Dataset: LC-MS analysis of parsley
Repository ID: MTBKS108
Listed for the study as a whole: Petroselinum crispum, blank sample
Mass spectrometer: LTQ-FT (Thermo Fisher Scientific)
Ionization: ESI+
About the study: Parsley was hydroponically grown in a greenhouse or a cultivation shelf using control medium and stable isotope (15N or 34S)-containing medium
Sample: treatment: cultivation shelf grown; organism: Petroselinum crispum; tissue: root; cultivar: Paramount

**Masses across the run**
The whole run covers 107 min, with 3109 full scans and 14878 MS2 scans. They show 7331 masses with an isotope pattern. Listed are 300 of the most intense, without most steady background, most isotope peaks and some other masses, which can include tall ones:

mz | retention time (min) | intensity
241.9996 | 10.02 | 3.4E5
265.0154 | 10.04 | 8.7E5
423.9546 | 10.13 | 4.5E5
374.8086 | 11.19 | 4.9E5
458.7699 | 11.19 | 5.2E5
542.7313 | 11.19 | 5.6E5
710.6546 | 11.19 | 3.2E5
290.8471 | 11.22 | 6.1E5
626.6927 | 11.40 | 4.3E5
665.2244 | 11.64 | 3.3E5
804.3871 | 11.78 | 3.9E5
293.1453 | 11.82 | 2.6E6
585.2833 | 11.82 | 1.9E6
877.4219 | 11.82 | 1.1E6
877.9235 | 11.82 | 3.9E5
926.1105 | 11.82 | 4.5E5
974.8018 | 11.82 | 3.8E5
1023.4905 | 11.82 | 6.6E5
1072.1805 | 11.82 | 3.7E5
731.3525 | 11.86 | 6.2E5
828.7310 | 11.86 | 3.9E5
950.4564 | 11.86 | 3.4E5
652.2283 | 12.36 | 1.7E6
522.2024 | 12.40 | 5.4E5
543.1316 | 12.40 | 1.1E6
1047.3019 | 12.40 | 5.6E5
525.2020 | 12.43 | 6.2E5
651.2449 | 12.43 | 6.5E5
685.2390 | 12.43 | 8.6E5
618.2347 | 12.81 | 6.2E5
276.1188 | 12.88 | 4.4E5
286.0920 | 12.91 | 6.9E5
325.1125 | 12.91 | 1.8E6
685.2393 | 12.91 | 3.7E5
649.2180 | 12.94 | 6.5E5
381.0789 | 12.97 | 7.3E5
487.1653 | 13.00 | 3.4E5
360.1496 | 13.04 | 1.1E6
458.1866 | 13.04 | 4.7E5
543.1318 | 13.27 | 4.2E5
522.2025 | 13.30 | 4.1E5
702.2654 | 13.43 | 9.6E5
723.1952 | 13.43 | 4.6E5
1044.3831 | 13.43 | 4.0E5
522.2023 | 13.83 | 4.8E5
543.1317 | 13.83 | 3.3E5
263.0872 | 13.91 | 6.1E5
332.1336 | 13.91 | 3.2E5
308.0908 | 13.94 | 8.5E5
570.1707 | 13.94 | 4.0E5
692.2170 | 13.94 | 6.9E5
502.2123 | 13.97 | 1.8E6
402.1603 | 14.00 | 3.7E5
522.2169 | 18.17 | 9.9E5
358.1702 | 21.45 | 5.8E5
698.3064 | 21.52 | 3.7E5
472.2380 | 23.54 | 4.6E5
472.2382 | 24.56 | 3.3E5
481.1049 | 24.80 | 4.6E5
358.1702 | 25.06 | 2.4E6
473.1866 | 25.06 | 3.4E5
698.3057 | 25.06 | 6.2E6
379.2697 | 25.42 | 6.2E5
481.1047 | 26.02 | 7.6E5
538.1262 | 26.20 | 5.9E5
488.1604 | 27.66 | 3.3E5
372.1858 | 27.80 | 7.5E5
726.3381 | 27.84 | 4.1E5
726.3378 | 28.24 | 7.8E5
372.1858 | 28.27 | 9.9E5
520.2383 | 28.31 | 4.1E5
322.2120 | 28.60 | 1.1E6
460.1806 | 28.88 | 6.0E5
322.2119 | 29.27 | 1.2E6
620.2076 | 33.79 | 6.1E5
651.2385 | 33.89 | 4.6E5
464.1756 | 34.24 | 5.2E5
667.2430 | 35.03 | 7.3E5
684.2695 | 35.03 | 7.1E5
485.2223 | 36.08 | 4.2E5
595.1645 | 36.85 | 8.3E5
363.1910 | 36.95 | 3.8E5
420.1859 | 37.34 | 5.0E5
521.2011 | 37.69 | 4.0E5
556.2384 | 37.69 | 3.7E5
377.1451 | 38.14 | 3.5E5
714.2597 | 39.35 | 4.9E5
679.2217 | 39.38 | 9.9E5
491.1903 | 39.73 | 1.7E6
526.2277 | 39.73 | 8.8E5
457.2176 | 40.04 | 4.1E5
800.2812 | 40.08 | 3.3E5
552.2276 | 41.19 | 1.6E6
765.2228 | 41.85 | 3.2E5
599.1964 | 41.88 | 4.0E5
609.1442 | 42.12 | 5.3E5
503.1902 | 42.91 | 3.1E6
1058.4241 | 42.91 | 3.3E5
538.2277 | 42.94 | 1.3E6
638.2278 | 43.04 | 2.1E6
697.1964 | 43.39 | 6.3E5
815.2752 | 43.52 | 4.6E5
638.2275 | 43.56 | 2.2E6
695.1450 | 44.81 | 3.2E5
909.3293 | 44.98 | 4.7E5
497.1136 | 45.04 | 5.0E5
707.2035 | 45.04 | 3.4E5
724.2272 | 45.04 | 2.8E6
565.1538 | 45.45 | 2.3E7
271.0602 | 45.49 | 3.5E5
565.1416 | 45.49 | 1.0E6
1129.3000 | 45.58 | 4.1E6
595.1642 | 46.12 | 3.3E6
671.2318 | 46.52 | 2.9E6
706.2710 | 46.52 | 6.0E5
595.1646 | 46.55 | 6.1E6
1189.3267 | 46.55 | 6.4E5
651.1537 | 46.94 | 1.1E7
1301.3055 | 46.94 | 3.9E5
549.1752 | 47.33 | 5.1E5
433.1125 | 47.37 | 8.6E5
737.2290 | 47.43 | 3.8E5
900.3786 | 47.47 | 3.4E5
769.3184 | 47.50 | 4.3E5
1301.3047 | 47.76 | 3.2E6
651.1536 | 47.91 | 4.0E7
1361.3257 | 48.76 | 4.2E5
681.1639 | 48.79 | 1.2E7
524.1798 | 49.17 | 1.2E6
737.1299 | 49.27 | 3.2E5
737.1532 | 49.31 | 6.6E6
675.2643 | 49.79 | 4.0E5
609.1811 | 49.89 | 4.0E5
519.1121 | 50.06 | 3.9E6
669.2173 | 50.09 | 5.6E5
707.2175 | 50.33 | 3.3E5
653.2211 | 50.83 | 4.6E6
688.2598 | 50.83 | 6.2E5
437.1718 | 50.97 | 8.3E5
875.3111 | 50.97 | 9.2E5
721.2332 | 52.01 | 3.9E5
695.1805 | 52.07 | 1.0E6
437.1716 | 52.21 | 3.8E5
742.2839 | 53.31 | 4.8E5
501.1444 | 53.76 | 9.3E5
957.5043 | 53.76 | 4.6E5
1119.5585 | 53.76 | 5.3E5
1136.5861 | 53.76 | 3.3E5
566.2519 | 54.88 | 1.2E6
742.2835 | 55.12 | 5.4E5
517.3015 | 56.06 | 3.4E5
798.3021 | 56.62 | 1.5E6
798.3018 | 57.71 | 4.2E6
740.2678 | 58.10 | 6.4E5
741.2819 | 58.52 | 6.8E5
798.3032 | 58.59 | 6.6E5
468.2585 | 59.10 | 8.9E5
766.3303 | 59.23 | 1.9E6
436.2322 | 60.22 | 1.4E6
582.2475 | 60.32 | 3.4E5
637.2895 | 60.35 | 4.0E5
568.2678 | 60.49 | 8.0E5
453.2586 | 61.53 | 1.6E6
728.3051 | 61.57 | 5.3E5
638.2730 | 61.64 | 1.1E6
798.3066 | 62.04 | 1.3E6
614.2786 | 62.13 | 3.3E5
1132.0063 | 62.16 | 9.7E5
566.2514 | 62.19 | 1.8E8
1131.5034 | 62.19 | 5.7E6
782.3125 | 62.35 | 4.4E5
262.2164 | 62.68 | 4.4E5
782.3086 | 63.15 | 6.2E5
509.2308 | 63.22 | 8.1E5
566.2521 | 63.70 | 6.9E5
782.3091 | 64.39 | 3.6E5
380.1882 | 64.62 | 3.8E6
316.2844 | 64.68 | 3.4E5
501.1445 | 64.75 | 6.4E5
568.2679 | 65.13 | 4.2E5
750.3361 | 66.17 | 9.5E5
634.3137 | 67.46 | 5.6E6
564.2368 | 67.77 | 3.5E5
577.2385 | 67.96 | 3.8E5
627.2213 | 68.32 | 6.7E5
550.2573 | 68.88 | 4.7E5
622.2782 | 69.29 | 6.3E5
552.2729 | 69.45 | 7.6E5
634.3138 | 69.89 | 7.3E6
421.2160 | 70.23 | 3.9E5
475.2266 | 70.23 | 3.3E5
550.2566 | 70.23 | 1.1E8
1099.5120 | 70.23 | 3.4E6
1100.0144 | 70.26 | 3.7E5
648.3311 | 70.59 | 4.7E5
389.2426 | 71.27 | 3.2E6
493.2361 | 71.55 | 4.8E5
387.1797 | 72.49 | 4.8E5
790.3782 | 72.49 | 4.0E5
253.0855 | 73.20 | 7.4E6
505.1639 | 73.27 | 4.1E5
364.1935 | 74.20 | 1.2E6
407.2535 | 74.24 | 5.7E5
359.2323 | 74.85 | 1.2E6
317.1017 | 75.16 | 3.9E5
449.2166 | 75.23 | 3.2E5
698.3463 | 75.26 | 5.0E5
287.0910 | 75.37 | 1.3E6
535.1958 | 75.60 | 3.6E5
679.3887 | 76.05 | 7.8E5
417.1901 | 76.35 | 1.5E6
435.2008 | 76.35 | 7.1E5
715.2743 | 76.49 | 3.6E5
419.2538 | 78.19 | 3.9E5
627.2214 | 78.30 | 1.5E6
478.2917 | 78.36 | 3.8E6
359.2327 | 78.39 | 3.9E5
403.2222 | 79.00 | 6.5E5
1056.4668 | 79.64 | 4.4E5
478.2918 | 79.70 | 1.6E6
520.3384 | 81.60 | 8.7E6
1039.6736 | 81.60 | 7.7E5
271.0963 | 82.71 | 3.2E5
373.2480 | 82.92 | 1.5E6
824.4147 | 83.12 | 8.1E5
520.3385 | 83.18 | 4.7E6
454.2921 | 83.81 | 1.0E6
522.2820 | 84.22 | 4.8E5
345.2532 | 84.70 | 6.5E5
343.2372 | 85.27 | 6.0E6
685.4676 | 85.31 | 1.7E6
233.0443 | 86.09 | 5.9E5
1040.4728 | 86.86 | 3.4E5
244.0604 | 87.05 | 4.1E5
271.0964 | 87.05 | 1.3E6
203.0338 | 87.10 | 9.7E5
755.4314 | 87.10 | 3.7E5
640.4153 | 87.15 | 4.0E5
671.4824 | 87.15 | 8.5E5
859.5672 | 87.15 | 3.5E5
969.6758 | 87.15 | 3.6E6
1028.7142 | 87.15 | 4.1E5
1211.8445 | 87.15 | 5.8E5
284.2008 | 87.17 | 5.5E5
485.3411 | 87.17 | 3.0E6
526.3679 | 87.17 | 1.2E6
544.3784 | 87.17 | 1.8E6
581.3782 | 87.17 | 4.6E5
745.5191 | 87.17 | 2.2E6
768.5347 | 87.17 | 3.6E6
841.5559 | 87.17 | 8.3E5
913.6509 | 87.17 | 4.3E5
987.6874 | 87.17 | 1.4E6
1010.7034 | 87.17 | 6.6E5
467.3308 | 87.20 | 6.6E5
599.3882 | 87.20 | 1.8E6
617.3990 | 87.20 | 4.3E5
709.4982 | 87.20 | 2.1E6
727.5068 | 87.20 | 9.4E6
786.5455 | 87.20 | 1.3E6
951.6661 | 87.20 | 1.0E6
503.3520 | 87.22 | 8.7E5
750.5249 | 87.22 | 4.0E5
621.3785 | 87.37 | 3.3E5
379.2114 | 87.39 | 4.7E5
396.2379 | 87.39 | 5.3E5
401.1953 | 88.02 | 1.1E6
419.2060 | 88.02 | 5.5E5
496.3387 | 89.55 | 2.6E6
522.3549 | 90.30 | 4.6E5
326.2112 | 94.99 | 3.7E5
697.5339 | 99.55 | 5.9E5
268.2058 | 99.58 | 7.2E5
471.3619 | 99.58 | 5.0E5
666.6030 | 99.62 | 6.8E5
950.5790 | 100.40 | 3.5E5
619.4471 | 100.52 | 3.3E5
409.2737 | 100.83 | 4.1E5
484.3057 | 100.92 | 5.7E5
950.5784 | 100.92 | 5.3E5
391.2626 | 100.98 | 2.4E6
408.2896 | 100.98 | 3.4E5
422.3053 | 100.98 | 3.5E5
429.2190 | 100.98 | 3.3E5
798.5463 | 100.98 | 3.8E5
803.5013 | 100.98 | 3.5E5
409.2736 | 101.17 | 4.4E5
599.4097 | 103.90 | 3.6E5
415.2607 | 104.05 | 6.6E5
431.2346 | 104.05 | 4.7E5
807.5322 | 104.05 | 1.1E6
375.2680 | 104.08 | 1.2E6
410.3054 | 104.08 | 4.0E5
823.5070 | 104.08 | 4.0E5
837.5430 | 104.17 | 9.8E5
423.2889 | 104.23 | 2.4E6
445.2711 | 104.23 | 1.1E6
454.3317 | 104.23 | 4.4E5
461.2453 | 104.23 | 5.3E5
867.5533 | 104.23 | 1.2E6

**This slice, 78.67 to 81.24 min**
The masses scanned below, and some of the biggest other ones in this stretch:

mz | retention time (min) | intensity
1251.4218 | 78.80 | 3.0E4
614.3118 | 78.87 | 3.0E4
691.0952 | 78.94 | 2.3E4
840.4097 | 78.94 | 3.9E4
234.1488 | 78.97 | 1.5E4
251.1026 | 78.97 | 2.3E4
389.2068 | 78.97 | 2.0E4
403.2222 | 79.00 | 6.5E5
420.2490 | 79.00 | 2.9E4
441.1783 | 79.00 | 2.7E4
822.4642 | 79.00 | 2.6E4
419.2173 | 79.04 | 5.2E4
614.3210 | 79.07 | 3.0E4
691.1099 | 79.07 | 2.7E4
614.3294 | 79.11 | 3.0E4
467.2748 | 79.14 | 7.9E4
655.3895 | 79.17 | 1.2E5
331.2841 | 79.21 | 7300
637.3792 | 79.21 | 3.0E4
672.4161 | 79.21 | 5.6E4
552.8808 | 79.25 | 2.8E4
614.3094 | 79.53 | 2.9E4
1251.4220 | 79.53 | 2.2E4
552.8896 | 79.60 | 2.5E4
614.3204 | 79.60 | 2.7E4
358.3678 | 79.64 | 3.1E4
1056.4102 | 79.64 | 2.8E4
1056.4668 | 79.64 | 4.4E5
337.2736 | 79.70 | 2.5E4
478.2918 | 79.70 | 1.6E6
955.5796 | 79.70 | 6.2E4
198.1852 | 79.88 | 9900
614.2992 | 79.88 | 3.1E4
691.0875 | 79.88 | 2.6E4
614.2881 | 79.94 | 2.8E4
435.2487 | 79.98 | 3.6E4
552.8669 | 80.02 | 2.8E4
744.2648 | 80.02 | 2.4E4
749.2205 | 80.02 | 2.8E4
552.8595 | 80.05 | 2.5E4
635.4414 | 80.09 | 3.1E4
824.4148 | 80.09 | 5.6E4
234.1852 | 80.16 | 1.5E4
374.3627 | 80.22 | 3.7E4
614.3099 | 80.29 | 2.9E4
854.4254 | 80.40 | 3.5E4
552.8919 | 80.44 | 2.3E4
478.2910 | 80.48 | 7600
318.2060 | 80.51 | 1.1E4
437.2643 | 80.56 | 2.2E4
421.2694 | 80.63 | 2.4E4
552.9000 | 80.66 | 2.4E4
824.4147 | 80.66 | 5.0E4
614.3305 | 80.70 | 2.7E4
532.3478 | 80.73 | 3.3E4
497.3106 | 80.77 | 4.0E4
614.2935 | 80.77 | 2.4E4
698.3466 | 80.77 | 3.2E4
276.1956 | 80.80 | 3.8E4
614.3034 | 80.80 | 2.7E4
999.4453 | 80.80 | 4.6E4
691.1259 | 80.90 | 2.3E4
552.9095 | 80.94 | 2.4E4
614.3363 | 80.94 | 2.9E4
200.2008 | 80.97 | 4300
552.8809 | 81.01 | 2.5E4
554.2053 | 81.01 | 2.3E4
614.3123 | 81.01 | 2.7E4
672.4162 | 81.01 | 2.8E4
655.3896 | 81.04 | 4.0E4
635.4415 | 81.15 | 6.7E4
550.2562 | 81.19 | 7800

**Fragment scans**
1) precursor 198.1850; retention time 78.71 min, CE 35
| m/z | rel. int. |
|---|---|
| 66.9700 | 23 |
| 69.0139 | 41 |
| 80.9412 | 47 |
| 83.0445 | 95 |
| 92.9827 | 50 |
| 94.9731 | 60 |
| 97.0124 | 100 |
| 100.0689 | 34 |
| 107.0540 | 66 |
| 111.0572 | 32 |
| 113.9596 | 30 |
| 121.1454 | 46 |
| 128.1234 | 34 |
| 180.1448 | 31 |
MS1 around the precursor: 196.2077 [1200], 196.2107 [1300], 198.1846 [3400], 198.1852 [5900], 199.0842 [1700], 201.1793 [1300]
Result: Best ion formula, uncertain: C12H24NO+. Much of the strong signal is not assigned to this ion.

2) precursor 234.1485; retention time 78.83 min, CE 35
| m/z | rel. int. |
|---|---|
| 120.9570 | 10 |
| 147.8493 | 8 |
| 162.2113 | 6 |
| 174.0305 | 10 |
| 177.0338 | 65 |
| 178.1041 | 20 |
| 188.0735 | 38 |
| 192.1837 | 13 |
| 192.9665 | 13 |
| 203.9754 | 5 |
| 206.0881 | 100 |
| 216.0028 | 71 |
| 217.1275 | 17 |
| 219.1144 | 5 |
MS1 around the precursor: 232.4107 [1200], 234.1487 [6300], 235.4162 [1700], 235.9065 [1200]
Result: Best ion formula, uncertain: C14H20NO2+. This scan alone may not settle the call. Much of the strong signal is not assigned to this ion.

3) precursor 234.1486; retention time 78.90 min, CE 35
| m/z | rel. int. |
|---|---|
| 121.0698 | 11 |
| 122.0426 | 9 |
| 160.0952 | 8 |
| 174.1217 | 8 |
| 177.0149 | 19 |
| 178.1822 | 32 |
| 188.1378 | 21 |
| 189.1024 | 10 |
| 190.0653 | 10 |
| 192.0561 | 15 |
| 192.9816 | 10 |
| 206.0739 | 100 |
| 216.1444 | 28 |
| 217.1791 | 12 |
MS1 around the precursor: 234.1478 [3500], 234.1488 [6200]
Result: Best ion formula, uncertain: C14H20NO2+. Much of the strong signal is not assigned to this ion.

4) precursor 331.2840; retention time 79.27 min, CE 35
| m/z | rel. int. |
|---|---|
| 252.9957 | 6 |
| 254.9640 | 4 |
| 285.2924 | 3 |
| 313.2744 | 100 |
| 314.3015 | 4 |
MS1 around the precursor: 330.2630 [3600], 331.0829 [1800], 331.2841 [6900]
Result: Best ion formula, uncertain: C19H39O4+.
Annotated peaks:
313.2744 C19H37O3+ (H2O lost)

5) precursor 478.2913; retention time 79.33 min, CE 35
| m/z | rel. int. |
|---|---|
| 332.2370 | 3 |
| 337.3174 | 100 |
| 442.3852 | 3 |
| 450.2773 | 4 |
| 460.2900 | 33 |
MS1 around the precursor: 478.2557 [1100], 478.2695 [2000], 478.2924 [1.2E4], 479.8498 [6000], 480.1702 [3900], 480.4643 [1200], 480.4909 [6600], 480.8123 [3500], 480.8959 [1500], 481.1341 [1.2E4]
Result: Best ion formula, uncertain: C23H45NO7P+. This scan alone may not settle the call.

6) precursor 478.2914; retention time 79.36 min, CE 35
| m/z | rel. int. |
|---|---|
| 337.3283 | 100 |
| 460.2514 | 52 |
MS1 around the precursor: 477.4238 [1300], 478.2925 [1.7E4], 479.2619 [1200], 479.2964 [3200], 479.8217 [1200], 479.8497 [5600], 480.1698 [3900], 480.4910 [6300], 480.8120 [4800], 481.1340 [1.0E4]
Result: Best ion formula, uncertain: C23H45NO7P+. This scan alone may not settle the call.

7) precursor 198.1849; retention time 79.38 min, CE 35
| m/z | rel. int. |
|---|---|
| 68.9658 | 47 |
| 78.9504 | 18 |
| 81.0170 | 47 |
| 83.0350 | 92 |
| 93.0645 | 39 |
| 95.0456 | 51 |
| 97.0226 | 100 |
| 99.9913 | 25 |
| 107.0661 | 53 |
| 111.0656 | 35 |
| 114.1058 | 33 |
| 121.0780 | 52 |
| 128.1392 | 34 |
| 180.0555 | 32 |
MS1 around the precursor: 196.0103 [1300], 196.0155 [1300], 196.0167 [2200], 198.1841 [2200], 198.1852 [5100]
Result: Best ion formula, uncertain: C12H24NO+. Much of the strong signal is not assigned to this ion.

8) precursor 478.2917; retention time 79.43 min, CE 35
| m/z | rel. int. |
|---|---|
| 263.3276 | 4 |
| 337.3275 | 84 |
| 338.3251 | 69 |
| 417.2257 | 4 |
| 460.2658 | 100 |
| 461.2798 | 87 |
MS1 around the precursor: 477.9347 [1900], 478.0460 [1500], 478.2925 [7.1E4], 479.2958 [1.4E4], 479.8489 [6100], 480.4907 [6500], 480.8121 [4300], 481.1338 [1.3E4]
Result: Best ion formula, uncertain: C23H45NO7P+. This scan alone may not settle the call. Much of the strong signal is not assigned to this ion.

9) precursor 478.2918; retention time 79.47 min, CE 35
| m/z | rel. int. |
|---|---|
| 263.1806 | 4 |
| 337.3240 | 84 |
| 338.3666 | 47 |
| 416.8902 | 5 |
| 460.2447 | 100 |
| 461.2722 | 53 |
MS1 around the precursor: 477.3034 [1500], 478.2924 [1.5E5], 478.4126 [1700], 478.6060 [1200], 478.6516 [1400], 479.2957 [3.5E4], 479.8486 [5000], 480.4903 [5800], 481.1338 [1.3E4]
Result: Best ion formula, uncertain: C23H45NO7P+. This scan alone may not settle the call. Much of the strong signal is not assigned to this ion.

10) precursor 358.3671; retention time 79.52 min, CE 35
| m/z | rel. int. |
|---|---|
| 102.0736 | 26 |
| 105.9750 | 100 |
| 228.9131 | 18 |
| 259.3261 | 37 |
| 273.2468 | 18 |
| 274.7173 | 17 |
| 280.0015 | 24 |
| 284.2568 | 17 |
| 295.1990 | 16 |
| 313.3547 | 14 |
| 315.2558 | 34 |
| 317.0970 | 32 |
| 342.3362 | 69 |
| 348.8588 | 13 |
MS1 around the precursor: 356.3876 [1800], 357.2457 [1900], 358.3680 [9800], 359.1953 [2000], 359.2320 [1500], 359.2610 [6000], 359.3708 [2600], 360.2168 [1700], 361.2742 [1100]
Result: Best ion formula, uncertain: C22H48NO2+. Much of the strong signal is not assigned to this ion.

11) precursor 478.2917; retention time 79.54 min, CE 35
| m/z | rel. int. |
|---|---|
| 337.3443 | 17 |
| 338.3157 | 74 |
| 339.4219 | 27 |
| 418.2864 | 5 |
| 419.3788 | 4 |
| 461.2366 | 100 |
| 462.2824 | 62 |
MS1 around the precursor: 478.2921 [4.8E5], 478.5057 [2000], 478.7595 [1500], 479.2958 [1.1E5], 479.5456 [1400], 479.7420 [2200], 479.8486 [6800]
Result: Best ion formula, uncertain: C23H45NO7P+. This scan alone may not settle the call. Much of the strong signal is not assigned to this ion.

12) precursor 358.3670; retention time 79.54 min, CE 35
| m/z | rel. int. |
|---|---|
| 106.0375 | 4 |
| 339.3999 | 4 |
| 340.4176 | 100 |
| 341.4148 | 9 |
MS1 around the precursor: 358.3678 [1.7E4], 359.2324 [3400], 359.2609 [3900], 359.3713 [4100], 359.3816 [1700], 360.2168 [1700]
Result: Ion formula C22H48NO2+; adduct and structure open. This scan alone may not settle the call. Much of the strong signal is not assigned to this ion.

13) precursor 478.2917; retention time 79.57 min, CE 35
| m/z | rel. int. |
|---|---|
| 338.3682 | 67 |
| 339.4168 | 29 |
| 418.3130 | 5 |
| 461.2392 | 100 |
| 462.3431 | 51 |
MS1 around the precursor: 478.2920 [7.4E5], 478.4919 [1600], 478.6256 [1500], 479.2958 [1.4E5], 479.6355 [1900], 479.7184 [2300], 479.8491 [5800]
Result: Best ion formula, uncertain: C23H45NO7P+. This scan alone may not settle the call. Much of the strong signal is not assigned to this ion.

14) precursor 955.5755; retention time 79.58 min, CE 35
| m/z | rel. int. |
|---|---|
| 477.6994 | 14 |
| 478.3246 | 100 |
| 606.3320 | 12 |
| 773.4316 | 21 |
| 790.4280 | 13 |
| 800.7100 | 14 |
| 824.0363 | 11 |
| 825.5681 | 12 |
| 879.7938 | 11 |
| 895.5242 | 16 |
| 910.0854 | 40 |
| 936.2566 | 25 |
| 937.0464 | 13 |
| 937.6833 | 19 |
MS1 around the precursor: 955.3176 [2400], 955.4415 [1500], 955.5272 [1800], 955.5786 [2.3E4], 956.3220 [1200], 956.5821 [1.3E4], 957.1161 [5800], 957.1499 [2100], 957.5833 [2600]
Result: Best ion formula, uncertain: C46H89N2O14P2+. Another ion of the same compound would help confirm this.

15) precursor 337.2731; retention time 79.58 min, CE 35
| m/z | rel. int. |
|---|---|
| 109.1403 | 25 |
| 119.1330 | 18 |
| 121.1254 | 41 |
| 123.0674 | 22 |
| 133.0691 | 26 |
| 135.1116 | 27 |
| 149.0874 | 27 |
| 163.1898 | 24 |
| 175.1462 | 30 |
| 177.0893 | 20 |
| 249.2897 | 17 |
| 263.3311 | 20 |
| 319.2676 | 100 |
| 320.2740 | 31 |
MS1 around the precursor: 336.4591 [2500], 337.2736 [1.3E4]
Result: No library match. No formula scored well.

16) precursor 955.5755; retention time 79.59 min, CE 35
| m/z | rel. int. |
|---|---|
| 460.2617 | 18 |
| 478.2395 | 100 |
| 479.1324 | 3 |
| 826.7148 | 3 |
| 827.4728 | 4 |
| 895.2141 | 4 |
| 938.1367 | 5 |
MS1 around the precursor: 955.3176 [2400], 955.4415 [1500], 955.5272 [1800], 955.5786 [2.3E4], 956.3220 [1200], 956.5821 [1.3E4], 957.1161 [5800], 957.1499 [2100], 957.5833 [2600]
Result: Tentatively the lipid LPE 18:2 (C23H44NO7P, [2M+H]+). Another ion of the same compound would help confirm this.

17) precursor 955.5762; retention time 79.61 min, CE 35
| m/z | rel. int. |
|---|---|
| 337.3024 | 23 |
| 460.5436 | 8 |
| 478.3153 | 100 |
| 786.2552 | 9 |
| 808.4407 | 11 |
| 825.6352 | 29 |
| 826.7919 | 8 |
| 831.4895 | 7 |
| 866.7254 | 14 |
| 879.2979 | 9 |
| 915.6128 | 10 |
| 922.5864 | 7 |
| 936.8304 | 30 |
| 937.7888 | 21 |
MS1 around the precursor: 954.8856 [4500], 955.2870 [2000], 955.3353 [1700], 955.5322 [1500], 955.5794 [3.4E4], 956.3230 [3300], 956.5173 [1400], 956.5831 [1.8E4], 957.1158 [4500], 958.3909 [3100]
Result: Tentatively the lipid LPE 18:2 (C23H44NO7P, [2M+H]+). Another ion of the same compound would help confirm this.
Annotated peaks:
478.3153 C27H44NO6+
831.4895 C38H77N2O13P2+

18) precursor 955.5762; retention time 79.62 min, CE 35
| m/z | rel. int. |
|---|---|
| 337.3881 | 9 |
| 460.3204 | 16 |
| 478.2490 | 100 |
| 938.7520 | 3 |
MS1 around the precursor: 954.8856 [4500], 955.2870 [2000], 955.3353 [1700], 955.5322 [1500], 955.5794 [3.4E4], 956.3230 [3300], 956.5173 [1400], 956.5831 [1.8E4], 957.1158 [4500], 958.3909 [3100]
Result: Best ion formula, uncertain: C46H89N2O14P2+. Another ion of the same compound would help confirm this.

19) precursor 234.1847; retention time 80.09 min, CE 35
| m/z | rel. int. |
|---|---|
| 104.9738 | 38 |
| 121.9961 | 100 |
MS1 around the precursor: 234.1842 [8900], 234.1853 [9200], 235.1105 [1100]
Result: Best ion formula, uncertain: C15H24NO+. This scan alone may not settle the call. Much of the strong signal is not assigned to this ion.

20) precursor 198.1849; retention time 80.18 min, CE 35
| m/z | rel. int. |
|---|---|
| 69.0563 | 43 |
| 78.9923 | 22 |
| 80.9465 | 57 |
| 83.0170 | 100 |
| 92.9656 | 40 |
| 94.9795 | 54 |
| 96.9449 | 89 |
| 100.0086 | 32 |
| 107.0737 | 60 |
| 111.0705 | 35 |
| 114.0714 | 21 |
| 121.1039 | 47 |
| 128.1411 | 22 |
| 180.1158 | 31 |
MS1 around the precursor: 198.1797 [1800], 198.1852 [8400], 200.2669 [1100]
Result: Best ion formula, uncertain: C12H24NO+. This scan alone may not settle the call. Much of the strong signal is not assigned to this ion.

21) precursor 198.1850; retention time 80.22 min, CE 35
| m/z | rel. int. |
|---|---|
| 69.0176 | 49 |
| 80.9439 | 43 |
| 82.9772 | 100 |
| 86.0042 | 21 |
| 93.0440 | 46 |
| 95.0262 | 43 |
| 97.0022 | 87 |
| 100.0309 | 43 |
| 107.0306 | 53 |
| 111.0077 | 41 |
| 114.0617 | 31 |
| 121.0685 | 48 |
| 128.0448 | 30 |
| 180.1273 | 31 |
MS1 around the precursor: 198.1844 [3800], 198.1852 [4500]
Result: Best ion formula, uncertain: C12H24NO+. Much of the strong signal is not assigned to this ion.

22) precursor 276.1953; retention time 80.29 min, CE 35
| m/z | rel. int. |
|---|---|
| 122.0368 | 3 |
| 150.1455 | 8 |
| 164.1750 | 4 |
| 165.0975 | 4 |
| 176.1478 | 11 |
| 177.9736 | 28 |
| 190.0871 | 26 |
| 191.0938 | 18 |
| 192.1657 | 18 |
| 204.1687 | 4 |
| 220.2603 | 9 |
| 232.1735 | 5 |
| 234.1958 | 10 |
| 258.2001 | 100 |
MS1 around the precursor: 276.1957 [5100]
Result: Best ion formula, uncertain: C17H26NO2+. Much of the strong signal is not assigned to this ion.

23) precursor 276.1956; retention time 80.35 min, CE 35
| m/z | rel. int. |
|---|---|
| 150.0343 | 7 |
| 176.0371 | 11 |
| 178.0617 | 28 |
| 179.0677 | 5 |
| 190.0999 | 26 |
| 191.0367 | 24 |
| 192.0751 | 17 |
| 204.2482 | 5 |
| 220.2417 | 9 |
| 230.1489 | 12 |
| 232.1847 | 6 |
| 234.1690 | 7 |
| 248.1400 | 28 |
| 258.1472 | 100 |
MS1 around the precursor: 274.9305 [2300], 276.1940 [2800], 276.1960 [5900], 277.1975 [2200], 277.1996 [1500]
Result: Best ion formula, uncertain: C17H26NO2+. Much of the strong signal is not assigned to this ion.

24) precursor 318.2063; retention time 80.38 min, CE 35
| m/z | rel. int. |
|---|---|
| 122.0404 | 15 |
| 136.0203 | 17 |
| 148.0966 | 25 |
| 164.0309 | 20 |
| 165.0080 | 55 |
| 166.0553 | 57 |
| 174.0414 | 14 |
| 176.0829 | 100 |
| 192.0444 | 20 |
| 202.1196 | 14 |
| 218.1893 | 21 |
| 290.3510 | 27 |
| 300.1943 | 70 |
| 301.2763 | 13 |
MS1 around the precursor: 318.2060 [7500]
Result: Ion formula C19H28NO3+; adduct and structure open. Much of the strong signal is not assigned to this ion.

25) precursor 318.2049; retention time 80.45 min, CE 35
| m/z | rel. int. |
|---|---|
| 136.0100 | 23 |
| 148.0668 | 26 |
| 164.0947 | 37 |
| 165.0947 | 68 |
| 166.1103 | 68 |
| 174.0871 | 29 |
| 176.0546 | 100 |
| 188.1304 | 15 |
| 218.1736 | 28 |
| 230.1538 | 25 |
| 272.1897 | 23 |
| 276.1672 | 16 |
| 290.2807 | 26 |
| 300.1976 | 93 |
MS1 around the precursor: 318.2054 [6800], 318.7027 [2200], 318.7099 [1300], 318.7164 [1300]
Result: Best ion formula, uncertain: C19H28NO3+. This scan alone may not settle the call. Much of the strong signal is not assigned to this ion.

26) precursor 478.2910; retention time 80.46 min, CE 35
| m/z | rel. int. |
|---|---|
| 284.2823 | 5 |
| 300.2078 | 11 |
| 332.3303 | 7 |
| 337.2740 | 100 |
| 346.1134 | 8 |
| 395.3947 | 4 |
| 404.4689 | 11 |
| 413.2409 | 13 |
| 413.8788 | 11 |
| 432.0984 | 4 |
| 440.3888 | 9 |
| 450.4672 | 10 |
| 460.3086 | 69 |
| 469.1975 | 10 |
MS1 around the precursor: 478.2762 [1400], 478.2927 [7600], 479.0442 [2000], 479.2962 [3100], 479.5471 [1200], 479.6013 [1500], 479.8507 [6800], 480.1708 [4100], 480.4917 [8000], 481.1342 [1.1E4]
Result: Lipid: LPE 18:2 (C23H44NO7P, [M+H]+). Double-bond position and branching are not determined.
Annotated peaks:
337.2740 C21H37O3+

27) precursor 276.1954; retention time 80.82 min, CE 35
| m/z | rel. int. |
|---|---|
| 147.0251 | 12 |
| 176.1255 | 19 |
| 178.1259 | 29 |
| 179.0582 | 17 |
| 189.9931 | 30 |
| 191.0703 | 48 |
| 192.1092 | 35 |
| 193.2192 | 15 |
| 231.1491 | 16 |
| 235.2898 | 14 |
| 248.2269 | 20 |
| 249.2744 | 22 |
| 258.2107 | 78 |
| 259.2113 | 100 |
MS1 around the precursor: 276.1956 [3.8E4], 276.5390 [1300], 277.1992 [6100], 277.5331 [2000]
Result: Best ion formula, uncertain: C17H26NO2+. Much of the strong signal is not assigned to this ion.

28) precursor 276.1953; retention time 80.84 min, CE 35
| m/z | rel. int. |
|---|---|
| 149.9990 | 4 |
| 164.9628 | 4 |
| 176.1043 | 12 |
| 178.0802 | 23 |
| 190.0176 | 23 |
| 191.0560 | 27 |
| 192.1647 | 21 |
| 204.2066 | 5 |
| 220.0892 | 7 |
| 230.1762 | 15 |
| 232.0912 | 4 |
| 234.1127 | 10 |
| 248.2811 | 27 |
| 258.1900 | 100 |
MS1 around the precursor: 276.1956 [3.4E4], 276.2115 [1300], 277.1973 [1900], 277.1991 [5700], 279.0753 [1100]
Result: Best ion formula, uncertain: C17H26NO2+. Much of the strong signal is not assigned to this ion.

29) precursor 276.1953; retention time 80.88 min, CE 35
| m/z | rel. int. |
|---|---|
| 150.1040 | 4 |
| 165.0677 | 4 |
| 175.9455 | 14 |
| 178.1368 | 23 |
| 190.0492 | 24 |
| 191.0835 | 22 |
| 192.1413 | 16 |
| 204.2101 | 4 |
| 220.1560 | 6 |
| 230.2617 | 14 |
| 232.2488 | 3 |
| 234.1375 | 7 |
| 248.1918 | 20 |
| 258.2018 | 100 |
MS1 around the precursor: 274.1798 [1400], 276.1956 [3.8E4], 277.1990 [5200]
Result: Best ion formula, uncertain: C17H26NO2+. This scan alone may not settle the call. Much of the strong signal is not assigned to this ion.

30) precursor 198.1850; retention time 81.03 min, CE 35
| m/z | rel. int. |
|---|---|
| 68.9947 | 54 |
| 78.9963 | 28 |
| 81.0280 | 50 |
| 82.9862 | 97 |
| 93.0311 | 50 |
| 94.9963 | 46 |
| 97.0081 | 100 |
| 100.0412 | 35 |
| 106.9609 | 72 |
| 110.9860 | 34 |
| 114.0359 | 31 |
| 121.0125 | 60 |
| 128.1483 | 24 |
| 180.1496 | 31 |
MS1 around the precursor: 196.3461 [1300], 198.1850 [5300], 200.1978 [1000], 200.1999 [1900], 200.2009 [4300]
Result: Best ion formula, uncertain: C12H24NO+. Much of the strong signal is not assigned to this ion.

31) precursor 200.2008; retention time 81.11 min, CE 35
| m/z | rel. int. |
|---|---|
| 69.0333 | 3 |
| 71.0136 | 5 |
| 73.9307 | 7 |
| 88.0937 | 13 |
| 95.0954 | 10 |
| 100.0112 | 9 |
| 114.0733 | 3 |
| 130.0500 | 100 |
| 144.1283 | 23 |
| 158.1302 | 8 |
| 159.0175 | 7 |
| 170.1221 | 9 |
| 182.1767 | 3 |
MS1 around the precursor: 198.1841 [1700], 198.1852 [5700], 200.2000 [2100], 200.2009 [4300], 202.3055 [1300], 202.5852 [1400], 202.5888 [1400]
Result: Best ion formula, uncertain: C12H26NO+. Much of the strong signal is not assigned to this ion.

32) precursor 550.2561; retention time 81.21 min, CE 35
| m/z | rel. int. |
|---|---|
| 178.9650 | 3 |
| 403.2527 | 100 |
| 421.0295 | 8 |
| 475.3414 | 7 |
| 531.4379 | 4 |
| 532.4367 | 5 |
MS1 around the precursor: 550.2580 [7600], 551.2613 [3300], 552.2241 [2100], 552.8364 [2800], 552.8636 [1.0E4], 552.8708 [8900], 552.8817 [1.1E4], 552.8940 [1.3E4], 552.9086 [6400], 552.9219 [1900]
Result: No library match. Ranked ion formulas (unconfirmed): C25H41N3NaO7S+, score 0.12.

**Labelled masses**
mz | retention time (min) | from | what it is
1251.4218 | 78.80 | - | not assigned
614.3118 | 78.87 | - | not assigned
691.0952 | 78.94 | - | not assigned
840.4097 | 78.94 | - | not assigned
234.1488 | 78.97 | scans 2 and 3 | tentatively C14H20NO2+ (the spectrum may be mixed)
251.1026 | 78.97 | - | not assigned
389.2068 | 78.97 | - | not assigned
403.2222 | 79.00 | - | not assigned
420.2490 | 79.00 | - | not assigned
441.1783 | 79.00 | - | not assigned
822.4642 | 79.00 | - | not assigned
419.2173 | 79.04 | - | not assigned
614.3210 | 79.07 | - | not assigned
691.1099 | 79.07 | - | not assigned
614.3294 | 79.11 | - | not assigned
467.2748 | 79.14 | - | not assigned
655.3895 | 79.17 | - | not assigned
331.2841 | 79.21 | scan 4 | tentatively C19H39O4+
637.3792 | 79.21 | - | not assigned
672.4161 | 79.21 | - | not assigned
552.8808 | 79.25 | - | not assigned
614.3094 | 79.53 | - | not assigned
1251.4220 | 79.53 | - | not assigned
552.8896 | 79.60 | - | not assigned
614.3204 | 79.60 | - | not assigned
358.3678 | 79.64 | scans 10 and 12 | tentatively C22H48NO2+ (the spectrum may be mixed)
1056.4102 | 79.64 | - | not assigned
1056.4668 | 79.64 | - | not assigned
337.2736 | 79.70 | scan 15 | not assigned
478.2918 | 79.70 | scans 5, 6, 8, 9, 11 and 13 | tentatively C23H45NO7P+
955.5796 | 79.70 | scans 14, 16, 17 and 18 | tentatively LPE 18:2, C23H44NO7P [2M+H]+
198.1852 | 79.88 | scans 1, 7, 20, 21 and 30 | tentatively C12H24NO+ (the spectrum may be mixed)
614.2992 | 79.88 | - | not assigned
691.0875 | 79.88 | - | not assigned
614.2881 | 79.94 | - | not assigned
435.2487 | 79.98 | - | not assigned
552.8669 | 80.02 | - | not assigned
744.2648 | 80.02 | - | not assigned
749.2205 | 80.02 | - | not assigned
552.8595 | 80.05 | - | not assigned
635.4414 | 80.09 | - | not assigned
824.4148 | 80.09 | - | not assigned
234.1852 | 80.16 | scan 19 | tentatively C15H24NO+ (the spectrum may be mixed)
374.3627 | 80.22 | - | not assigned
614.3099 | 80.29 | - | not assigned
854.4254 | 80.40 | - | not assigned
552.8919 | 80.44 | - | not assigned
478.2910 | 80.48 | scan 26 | LPE 18:2, C23H44NO7P [M+H]+
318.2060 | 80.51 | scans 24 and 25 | probably C19H28NO3+ (the spectrum may be mixed)
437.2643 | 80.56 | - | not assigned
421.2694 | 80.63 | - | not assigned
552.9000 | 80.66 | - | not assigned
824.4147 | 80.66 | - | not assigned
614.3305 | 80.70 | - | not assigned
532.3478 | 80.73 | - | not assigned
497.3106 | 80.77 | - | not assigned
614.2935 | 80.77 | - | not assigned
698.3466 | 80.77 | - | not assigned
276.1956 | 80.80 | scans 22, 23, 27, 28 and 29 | tentatively C17H26NO2+ (the spectrum may be mixed)
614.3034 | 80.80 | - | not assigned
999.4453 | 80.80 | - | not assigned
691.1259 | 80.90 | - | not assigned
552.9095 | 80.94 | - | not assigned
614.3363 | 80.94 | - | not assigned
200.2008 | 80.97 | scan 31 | tentatively C12H26NO+ (the spectrum may be mixed)
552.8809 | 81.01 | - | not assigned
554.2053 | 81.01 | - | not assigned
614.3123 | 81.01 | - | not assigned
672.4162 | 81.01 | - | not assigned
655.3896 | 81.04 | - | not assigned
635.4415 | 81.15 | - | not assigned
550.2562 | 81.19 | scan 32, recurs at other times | not assigned (perhaps background, or a peak's tail)